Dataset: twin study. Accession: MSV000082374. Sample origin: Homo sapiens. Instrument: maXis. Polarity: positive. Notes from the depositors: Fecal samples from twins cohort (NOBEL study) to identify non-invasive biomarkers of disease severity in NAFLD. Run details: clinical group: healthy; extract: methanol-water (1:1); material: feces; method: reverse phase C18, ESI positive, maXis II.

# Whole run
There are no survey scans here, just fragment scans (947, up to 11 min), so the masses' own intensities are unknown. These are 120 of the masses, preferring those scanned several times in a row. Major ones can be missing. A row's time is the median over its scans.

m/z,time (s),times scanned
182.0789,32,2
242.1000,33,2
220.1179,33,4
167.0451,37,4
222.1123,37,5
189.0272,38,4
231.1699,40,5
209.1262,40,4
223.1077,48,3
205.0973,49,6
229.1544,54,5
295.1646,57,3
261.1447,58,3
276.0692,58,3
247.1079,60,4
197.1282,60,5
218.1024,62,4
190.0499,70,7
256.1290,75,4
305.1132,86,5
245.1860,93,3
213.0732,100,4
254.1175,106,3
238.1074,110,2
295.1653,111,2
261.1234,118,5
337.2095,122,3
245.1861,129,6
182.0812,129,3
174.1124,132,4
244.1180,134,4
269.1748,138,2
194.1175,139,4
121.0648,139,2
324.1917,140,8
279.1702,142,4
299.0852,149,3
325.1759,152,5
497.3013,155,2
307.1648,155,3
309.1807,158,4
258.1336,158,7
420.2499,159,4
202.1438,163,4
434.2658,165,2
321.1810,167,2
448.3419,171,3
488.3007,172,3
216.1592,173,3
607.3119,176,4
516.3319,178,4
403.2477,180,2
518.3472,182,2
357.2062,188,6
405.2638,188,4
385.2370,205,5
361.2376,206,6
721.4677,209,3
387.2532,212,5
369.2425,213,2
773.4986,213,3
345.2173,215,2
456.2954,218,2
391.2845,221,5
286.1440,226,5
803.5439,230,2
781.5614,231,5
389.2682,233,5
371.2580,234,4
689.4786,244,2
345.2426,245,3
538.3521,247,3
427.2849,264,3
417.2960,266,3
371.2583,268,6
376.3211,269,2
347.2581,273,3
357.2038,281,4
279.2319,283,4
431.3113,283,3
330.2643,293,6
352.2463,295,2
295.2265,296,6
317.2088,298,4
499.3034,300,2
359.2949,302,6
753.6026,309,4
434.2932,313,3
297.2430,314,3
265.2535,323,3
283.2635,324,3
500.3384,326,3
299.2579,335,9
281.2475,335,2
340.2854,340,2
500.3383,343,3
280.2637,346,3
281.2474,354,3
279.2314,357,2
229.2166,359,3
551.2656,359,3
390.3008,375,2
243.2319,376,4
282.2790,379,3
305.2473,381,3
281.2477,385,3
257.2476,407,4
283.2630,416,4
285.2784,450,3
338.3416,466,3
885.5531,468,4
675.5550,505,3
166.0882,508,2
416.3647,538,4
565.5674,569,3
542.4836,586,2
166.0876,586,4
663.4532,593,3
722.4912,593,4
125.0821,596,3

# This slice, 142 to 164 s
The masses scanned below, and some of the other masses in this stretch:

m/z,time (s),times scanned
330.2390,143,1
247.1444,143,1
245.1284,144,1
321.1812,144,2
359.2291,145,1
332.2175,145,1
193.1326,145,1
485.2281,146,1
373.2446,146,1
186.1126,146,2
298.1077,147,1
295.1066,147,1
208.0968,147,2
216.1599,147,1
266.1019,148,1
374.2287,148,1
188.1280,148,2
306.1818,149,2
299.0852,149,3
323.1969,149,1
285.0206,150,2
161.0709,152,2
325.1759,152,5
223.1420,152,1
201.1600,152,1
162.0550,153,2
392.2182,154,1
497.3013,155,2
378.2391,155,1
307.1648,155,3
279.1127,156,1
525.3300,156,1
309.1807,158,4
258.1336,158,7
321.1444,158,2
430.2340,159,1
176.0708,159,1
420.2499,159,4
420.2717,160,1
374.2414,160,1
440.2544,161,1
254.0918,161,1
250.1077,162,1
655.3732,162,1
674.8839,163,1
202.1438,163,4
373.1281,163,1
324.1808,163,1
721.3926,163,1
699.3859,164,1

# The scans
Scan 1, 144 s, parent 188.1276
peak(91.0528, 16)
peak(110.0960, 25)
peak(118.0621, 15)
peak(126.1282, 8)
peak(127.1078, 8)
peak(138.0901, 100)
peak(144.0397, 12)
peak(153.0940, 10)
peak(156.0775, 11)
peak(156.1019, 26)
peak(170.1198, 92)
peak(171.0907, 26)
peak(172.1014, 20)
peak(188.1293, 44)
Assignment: Ion C9H18NO3+, likely [M+H]+ of C9H17NO3; structure open.

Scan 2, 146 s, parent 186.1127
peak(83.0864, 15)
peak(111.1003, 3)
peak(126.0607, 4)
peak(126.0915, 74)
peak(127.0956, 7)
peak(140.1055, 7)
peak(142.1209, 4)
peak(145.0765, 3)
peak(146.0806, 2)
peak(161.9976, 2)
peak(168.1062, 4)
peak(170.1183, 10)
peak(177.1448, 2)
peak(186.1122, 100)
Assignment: Ion C9H16NO3+, likely [M+H]+ of C9H15NO3; structure open. A better scan would help confirm this. (p = 0.92).
Peak formulas, by exact mass: 83.0864 C6H11+ loss of C3H5NO3; 126.0915 C7H12NO+ loss of C2H4O2; 186.1122 C9H16NO3+ precursor

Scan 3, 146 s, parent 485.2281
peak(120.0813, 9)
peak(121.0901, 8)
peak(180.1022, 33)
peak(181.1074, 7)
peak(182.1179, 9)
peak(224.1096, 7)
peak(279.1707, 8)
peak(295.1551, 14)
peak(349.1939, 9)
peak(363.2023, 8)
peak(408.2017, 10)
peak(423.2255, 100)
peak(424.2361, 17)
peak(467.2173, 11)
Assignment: Precursor loses H2O to 467.2173. Fragments with one fitting formula: 120.0813 C8H10N+.

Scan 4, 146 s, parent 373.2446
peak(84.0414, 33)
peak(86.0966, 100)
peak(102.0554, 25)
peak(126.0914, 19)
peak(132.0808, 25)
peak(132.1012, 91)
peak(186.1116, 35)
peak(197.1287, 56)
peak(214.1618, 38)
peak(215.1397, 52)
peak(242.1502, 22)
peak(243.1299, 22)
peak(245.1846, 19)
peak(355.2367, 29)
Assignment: Ion formula probably C17H33N4O5+. (p = 0.80).
Peak formulas, by exact mass: 86.0966 C5H12N+; 102.0554 C4H8NO2+; 126.0914 C7H12NO+; 132.0808 C9H10N+; 132.1012 C6H14NO2+; 186.1116 C9H16NO3+ loss of C8H17N3O2; 197.1287 C10H17N2O2+ loss of C7H16N2O3; 215.1397 C10H19N2O3+ loss of C7H14N2O2; 242.1502 C11H20N3O3+ loss of C6H13NO2; 245.1846 C12H25N2O3+ loss of C5H8N2O2
Possible structures for C17H32N4O5 [M+H]+ (probability): Gln-Ile-Ile, CCC(C)C(NC(=O)C(NC(=O)C(N)CCC(N)=O)C(C)CC)C(=O)O, p=7%; Gln-Ile-Leu, CCC(C)C(NC(=O)C(N)CCC(N)=O)C(=O)NC(CC(C)C)C(=O)O, p=5%; Leu-Gln-Leu, CC(C)CC(N)C(=O)NC(CCC(N)=O)C(=O)NC(CC(C)C)C(=O)O, p=5%; not listed, p=83%

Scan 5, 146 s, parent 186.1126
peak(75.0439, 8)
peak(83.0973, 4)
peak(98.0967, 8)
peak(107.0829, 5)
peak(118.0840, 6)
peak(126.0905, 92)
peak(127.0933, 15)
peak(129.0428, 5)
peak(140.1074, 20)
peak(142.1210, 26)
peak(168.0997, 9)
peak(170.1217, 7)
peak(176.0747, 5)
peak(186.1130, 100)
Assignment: Ion C9H16NO3+, likely [M+H]+ of C9H15NO3; structure open. (p = 0.98).
Peak formulas, by exact mass: 75.0439 C3H7O2+ loss of C6H9NO; 98.0967 C6H12N+ loss of C3H4O3; 126.0905 C7H12NO+ loss of C2H4O2; 140.1074 C8H14NO+ loss of CH2O2; 186.1130 C9H16NO3+ precursor

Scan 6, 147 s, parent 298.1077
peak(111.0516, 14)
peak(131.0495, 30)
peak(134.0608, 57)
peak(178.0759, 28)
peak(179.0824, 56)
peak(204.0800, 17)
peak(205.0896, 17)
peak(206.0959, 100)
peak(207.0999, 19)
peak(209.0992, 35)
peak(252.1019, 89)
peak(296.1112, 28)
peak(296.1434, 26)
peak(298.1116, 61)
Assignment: Precursor loses CH2O2 to 252.1019.

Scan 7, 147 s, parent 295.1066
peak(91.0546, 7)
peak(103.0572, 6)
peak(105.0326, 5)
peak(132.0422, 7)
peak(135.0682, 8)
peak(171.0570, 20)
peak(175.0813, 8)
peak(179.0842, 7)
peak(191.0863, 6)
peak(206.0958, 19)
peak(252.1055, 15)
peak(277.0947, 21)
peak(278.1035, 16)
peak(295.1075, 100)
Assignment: Fragments with one fitting formula: 91.0546 C7H7+.

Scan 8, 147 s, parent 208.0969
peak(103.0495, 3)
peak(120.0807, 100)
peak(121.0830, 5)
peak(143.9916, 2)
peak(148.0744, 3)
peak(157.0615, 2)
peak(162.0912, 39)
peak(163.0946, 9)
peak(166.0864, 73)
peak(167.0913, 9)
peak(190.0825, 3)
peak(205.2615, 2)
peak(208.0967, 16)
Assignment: [M+H]+, C11H13NO3, CC(=O)NC(Cc1ccccc1)C(=O)O, N-acetylphenylalanine [level 2].
Peak formulas, by exact mass: 120.0807 C8H10N+ phenylalanine immonium; 162.0912 C10H12NO+ loss of CH2O2; 166.0864 C9H12NO2+ loss of C2H2O; 208.0967 C11H14NO3+ precursor

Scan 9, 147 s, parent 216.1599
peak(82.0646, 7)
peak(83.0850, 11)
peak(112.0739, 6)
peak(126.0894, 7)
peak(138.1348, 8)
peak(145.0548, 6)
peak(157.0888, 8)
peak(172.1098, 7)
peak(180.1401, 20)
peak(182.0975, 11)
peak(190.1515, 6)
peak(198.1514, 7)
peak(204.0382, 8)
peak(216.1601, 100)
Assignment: Ion formula probably C11H22NO3+.

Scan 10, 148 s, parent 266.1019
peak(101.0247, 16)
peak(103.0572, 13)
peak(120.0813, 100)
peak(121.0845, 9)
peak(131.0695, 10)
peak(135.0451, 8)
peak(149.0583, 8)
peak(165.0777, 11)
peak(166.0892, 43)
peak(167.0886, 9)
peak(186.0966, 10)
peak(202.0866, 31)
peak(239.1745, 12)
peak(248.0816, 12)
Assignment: Tentatively N-succinyl-phenylalanine, O=C(O)CCC(=O)NC(Cc1ccccc1)C(=O)O (C13H15NO5, [M+H]+). (p = 0.68).
Peak formulas, by exact mass: 120.0813 C8H10N+ loss of C5H6O5; 131.0695 C6H11O3+ loss of C7H5NO2; 165.0777 C9H11NO2+•; 202.0866 C12H12NO2+ loss of CH2O2 + H2O
Possible structures for C13H15NO5 [M+H]+ (probability): N-succinyl-phenylalanine, O=C(O)CCC(=O)NC(Cc1ccccc1)C(=O)O, p=68%; not listed, p=32%

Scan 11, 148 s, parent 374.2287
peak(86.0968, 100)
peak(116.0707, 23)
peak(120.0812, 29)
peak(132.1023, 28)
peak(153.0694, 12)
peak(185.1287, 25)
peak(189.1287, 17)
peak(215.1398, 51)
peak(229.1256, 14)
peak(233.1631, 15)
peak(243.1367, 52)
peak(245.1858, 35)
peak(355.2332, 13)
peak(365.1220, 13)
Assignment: Ion formula probably C17H32N3O6+. (p = 0.80).
Peak formulas, by exact mass: 86.0968 C5H12N+; 116.0707 C5H10NO2+; 120.0812 C8H10N+; 132.1023 C6H14NO2+; 153.0694 C12H9+; 185.1287 C9H17N2O2+ loss of C8H15NO4; 215.1398 C10H19N2O3+ loss of C7H13NO3; 245.1858 C12H25N2O3+ loss of C5H7NO3
Possible structures for C17H31N3O6 [M+H]+ (probability): Glu-Ile-Leu, CCC(C)C(NC(=O)C(N)CCC(=O)O)C(=O)NC(CC(C)C)C(=O)O, p=14%; Glu-Leu-Ile, CCC(C)C(NC(=O)C(CC(C)C)NC(=O)C(N)CCC(=O)O)C(=O)O, p=6%; Leu-Glu-Ile, CCC(C)C(NC(=O)C(CCC(=O)O)NC(=O)C(N)CC(C)C)C(=O)O, p=6%; Leu-Glu-Leu, CC(C)CC(N)C(=O)NC(CCC(=O)O)C(=O)NC(CC(C)C)C(=O)O, p=6%; not listed, p=68%

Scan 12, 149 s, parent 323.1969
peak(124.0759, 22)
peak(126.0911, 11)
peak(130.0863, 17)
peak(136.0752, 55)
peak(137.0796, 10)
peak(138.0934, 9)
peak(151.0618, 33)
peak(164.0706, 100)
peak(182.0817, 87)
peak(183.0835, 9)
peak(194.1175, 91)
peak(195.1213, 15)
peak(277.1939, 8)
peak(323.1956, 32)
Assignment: Ion formula probably C17H27N2O4+. (p = 0.80).
Peak formulas, by exact mass: 124.0759 C7H10NO+ loss of C10H17NO3; 126.0911 C7H12NO+ loss of C10H15NO3; 130.0863 C6H12NO2+ loss of C11H15NO2; 136.0752 C8H10NO+ loss of C9H17NO3; 151.0618 C8H9NO2+•; 164.0706 C9H10NO2+ loss of C8H17NO2; 182.0817 C9H12NO3+ loss of C8H15NO; 194.1175 C11H16NO2+ loss of C6H11NO2; 323.1956 C17H27N2O4+ precursor

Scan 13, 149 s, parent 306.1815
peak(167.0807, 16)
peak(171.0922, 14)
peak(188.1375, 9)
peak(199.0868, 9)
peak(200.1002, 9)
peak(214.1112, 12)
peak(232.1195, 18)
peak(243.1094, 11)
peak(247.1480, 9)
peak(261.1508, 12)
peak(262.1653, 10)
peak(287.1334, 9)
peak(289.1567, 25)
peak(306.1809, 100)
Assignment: Ion formula probably C16H24N3O3+. A better scan would help confirm this.

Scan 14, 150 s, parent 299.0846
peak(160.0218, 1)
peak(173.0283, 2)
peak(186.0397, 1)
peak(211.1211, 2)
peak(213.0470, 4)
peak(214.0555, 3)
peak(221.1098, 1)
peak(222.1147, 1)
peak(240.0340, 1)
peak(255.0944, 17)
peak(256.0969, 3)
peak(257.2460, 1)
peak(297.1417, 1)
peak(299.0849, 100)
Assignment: Ion formula probably C16H15N2O2S+. (p = 0.72).
Peak formulas, by exact mass: 160.0218 C9H6NS+ loss of C7H9NO2; 173.0283 C10H7NS+•; 213.0470 C12H9N2S+ loss of C4H6O2; 214.0555 C12H10N2S+•; 255.0944 C15H15N2S+ loss of CO2; 299.0849 C16H15N2O2S+ precursor

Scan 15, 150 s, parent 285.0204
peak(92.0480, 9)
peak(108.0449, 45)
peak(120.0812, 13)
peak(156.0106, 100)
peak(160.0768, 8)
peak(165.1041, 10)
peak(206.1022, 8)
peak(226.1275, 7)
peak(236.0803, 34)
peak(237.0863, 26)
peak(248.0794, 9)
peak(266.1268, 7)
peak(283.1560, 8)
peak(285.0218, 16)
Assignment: Tentatively Sulfachloropyridazine, Nc1ccc(S(=O)(=O)Nc2ccc(Cl)nn2)cc1 (C10H9ClN4O2S, [M+H]+). (p = 0.56).
Peak formulas, by exact mass: 108.0449 C6H6NO+ loss of C4H4ClN3OS; 120.0812 C8H10N+ loss of C2ClN3O2S; 156.0106 C6H6NO2S+ loss of C4H4ClN3; 285.0218 C10H10ClN4O2S+ precursor
Possible structures for C10H9ClN4O2S [M+H]+ (probability): Sulfachloropyridazine, Nc1ccc(S(=O)(=O)Nc2ccc(Cl)nn2)cc1, p=56%; Sulfaclozine, Nc1ccc(S(=O)(=O)Nc2cncc(Cl)n2)cc1, p=31%; not listed, p=13%

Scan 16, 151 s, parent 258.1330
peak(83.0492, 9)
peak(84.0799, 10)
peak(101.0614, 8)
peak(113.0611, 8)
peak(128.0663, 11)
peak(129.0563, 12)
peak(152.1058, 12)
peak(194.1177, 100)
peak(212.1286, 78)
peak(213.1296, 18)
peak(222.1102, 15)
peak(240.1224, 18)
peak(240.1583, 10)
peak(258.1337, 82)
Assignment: Ion C12H20NO5+, likely [M+H]+ of C12H19NO5; structure open. (p = 0.70).
Peak formulas, by exact mass: 83.0492 C5H7O+ loss of C7H13NO4; 84.0799 C5H10N+ loss of C7H10O5; 129.0563 C9H7N+•; 194.1177 C11H16NO2+ loss of CH2O2 + H2O; 212.1286 C11H18NO3+ loss of CH2O2; 240.1224 C12H18NO4+ loss of H2O; 258.1337 C12H20NO5+ precursor

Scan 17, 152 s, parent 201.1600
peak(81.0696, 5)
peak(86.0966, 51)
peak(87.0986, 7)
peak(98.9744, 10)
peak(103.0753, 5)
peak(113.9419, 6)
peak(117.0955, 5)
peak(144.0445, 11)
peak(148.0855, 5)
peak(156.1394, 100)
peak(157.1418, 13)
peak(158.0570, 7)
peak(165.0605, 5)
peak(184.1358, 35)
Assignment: Ion formula probably C10H21N2O2+.

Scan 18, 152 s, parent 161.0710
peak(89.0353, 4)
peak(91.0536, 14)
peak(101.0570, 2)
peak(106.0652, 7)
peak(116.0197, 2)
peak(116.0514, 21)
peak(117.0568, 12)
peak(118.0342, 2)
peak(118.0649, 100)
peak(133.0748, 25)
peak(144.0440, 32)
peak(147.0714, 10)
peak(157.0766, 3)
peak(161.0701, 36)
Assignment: Ion C9H9N2O+, likely [M+H]+ of C9H8N2O; structure open. (p = 0.95).
Peak formulas, by exact mass: 91.0536 C7H7+ loss of C2H2N2O; 106.0652 C7H8N+ loss of C2HNO; 117.0568 C8H7N+•; 118.0649 C8H8N+ loss of HNCO; 144.0440 C9H6NO+ loss of NH3; 161.0701 C9H9N2O+ precursor
Possible structures for C9H8N2O [M+H]+ (probability): 1H-indole-5-carboxamide, NC(=O)c1ccc2[nH]ccc2c1, p=35%; 1H-indole-3-carboxamide, NC(=O)c1c[nH]c2ccccc12, p=14%; 1H-indole-4-carboxamide, NC(=O)c1cccc2[nH]ccc12, p=4%; not listed, p=47%

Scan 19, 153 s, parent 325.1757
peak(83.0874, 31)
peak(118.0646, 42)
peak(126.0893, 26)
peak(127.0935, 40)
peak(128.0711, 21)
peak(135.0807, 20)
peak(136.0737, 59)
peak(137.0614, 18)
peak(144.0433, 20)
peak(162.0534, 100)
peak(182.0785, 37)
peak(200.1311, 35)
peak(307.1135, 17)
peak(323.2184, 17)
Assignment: Ion formula probably C16H25N2O5+.

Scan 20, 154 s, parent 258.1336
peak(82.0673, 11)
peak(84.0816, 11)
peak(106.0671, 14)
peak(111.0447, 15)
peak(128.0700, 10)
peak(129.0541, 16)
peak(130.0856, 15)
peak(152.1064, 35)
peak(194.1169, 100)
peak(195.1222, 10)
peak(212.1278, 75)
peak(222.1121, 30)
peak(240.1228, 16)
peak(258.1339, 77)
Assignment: Ion C12H20NO5+, likely [M+H]+ of C12H19NO5; structure open. (p = 0.70).
Peak formulas, by exact mass: 84.0816 C5H10N+ loss of C7H10O5; 111.0447 C6H7O2+ loss of C6H13NO3; 128.0700 C6H10NO2+ loss of C6H10O3; 129.0541 C6H9O3+ loss of C6H11NO2; 130.0856 C6H12NO2+ loss of C6H8O3; 152.1064 C9H14NO+ loss of C3H6O4; 194.1169 C11H16NO2+ loss of CH2O2 + H2O; 212.1278 C11H18NO3+ loss of CH2O2; 222.1121 C12H16NO3+ loss of 2 H2O; 240.1228 C12H18NO4+ loss of H2O; 258.1339 C12H20NO5+ precursor

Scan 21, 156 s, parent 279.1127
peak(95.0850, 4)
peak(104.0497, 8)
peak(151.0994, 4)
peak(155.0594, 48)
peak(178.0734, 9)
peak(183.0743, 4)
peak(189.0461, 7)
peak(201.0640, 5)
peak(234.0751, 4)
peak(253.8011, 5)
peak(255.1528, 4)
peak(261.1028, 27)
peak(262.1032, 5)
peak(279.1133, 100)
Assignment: Ion C17H15N2O2+, likely [M+H]+ of C17H14N2O2; structure open. (p = 0.78).
Peak formulas, by exact mass: 104.0497 C7H6N+ loss of C10H9NO2; 155.0594 C10H7N2+ loss of C7H8O2; 178.0734 C9H10N2O2+•; 261.1028 C17H13N2O+ loss of H2O; 279.1133 C17H15N2O2+ precursor

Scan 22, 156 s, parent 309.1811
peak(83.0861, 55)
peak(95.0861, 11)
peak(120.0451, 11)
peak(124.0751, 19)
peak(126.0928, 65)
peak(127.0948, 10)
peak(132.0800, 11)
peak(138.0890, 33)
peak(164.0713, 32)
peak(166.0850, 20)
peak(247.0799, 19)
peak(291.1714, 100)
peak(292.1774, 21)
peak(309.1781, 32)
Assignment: Ion formula C16H25N2O4+; adduct and structure open. (p = 0.94).
Peak formulas, by exact mass: 83.0861 C6H11+; 95.0861 C7H11+; 120.0451 C7H6NO+ loss of C9H19NO3; 124.0751 C7H10NO+ loss of C9H15NO3; 132.0800 C9H10N+ loss of C7H15NO4; 164.0713 C9H10NO2+ loss of C7H15NO2; 291.1714 C16H23N2O3+ loss of H2O; 309.1781 C16H25N2O4+ precursor

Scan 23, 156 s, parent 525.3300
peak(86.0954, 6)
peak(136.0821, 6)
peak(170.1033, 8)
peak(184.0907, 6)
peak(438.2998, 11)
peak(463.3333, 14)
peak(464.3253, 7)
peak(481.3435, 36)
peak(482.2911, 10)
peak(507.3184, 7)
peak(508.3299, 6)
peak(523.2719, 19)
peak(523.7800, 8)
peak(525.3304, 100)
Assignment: Precursor loses H2O to 507.3184. Fragments with one fitting formula: 170.1033 C6H12N5O+.

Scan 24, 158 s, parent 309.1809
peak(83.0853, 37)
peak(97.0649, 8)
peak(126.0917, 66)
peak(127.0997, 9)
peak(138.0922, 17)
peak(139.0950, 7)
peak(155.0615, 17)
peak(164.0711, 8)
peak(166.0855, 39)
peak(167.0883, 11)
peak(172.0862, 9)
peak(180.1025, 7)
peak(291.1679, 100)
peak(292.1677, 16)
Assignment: Ion C16H25N2O4+, likely [M+H]+ of C16H24N2O4; structure open. (p = 0.76).
Peak formulas, by exact mass: 83.0853 C6H11+; 97.0649 C6H9O+; 126.0917 C7H12NO+ loss of C9H13NO3; 138.0922 C8H12NO+ loss of C8H13NO3; 164.0711 C9H10NO2+ loss of C7H15NO2; 166.0855 C9H12NO2+ loss of C7H13NO2; 180.1025 C10H14NO2+ loss of C6H11NO2

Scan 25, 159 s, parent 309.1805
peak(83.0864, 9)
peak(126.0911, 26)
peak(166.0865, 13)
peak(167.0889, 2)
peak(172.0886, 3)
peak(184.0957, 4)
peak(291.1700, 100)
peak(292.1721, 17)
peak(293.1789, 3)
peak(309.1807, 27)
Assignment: Ion formula C16H25N2O4+; adduct and structure open. A better scan would help confirm this. (p = 0.92).
Peak formulas, by exact mass: 83.0864 C6H11+; 126.0911 C7H12NO+ loss of C9H13NO3; 166.0865 C9H12NO2+ loss of C7H13NO2; 184.0957 C9H14NO3+ loss of C7H11NO; 291.1700 C16H23N2O3+ loss of H2O; 309.1807 C16H25N2O4+ precursor
Possible structures for C16H24N2O4 [M+H]+ (probability): C=CCC(CC=C)(C(=O)O)C(=O)NC(=O)NC1CCCCC1, p=12%; not listed, p=88%

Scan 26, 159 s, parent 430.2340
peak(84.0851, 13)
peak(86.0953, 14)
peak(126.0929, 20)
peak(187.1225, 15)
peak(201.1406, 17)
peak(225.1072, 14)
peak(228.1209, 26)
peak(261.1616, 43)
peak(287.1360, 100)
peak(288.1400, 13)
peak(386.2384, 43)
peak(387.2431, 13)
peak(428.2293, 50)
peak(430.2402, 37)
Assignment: Ion formula probably C23H32N3O5+. A better scan would help confirm this.

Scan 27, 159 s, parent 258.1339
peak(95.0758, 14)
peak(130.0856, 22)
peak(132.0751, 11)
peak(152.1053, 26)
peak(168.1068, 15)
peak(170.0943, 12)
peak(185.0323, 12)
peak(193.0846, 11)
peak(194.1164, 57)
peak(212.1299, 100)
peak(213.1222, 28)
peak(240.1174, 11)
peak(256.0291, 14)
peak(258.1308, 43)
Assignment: Ion formula probably C12H20NO5+.

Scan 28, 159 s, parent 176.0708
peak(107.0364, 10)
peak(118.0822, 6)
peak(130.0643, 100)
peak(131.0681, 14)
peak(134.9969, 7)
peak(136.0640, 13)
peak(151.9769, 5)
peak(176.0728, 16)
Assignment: Ion C10H10NO2+, likely [M+H]+ of C10H9NO2; structure open. (p = 0.99).
Peak formulas, by exact mass: 107.0364 C6H5NO+•; 130.0643 C9H8N+ loss of CH2O2
Possible structures for C10H9NO2 [M+H]+ (probability): Indole-3-acetic acid, O=C(O)Cc1c[nH]c2ccccc12, p=33%; not listed, p=67%

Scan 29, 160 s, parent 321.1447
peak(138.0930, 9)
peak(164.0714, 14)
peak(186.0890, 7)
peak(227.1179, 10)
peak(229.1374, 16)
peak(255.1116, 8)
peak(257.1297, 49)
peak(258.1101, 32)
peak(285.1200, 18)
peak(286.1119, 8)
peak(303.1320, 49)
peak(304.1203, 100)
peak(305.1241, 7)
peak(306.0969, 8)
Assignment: Ion formula probably C16H21N2O5+. A better scan would help confirm this.

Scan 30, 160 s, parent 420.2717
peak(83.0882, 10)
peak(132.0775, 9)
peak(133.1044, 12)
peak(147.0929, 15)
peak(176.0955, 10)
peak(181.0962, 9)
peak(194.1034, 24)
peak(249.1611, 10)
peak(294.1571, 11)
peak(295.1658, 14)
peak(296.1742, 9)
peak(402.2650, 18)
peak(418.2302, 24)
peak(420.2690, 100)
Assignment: No confident match or formula.

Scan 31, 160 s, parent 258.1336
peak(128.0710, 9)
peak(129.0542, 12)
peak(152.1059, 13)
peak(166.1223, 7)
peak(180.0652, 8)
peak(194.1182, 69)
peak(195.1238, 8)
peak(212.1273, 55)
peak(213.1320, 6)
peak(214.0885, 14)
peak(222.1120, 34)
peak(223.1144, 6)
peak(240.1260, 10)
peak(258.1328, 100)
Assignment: Ion C12H20NO5+, likely [M+H]+ of C12H19NO5; structure open. (p = 0.71).
Peak formulas, by exact mass: 128.0710 C6H10NO2+ loss of C6H10O3; 129.0542 C6H9O3+ loss of C6H11NO2; 152.1059 C9H14NO+ loss of C3H6O4; 166.1223 C10H16NO+ loss of C2H4O4; 180.0652 C9H10NO3+; 194.1182 C11H16NO2+ loss of CH2O2 + H2O; 212.1273 C11H18NO3+ loss of CH2O2; 222.1120 C12H16NO3+ loss of 2 H2O; 258.1328 C12H20NO5+ precursor

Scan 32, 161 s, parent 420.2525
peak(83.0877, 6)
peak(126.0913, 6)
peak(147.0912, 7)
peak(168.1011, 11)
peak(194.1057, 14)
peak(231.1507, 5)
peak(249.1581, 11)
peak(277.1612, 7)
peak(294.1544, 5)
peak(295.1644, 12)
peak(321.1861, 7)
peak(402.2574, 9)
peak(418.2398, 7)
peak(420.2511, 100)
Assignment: Fragments with one fitting formula: 147.0912 C9H11N2+, 126.0913 C7H12NO+.

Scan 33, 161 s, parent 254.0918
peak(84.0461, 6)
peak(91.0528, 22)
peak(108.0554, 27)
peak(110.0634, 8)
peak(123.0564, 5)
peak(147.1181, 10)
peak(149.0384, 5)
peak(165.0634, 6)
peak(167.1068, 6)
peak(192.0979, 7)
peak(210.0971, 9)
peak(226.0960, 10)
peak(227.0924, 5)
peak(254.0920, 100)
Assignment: Precursor loses CO to 226.0960. Fragments with one fitting formula: 108.0554 C5H6N3+.

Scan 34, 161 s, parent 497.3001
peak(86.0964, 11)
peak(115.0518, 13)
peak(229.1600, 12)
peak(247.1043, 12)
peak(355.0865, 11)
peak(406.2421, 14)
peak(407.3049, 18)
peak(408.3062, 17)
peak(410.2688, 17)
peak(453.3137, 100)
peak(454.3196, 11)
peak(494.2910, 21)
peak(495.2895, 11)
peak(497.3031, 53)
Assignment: Fragments with one fitting formula: 86.0964 C5H12N+.

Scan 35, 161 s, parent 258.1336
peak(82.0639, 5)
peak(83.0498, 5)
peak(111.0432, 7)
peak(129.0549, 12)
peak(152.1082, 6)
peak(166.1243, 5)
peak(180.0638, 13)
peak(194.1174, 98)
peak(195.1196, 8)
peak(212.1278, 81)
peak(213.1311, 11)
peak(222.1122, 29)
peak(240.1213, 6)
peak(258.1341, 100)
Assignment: Ion C12H20NO5+, likely [M+H]+ of C12H19NO5; structure open. (p = 0.71).
Peak formulas, by exact mass: 83.0498 C5H7O+ loss of C7H13NO4; 111.0432 C6H7O2+ loss of C6H13NO3; 129.0549 C6H9O3+ loss of C6H11NO2; 194.1174 C11H16NO2+ loss of CH2O2 + H2O; 212.1278 C11H18NO3+ loss of CH2O2; 222.1122 C12H16NO3+ loss of 2 H2O; 258.1341 C12H20NO5+ precursor

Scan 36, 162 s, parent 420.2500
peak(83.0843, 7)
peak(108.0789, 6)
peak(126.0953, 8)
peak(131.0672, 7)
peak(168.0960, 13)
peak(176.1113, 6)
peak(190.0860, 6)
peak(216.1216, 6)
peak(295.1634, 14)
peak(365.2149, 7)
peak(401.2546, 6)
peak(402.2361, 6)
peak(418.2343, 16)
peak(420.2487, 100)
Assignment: Ion formula probably C22H34N3O5+. A better scan would help confirm this.

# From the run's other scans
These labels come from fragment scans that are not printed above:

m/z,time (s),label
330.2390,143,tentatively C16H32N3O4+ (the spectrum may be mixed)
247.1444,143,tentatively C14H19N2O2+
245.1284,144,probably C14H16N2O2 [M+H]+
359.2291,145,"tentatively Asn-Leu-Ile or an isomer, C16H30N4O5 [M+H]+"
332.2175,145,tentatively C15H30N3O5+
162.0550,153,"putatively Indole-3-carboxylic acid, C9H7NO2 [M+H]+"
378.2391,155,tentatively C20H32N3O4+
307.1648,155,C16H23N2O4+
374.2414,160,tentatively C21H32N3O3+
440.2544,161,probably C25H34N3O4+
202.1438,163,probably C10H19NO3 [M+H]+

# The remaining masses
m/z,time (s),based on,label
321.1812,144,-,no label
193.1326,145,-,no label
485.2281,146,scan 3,no label
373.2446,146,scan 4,tentatively C17H33N4O5+
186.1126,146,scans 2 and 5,probably C9H15NO3 [M+H]+
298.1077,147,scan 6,no label
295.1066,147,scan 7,no label
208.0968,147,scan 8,"putatively N-acetylphenylalanine, C11H13NO3 [M+H]+"
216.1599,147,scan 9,tentatively C11H22NO3+
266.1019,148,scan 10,"tentatively N-succinyl-phenylalanine, C13H15NO5 [M+H]+"
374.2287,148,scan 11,tentatively C17H32N3O6+
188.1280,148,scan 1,probably C9H17NO3 [M+H]+
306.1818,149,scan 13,tentatively C16H24N3O3+
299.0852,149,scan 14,tentatively C16H15N2O2S+
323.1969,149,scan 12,tentatively C17H27N2O4+
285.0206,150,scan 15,"tentatively Sulfachloropyridazine, C10H9ClN4O2S [M+H]+, often an added standard"
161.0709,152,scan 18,probably C9H8N2O [M+H]+
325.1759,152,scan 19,tentatively C16H25N2O5+
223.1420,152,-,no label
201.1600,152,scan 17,tentatively C10H21N2O2+
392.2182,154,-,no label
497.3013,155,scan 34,no label
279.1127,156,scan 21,probably C17H14N2O2 [M+H]+
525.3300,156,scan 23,no label
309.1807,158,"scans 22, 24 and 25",probably C16H24N2O4 [M+H]+
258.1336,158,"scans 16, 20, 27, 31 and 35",probably C12H19NO5 [M+H]+
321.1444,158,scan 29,tentatively C16H21N2O5+
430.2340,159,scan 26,tentatively C23H32N3O5+
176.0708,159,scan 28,probably C10H9NO2 [M+H]+
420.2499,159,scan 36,tentatively C22H34N3O5+
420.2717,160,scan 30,no label
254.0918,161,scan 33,no label
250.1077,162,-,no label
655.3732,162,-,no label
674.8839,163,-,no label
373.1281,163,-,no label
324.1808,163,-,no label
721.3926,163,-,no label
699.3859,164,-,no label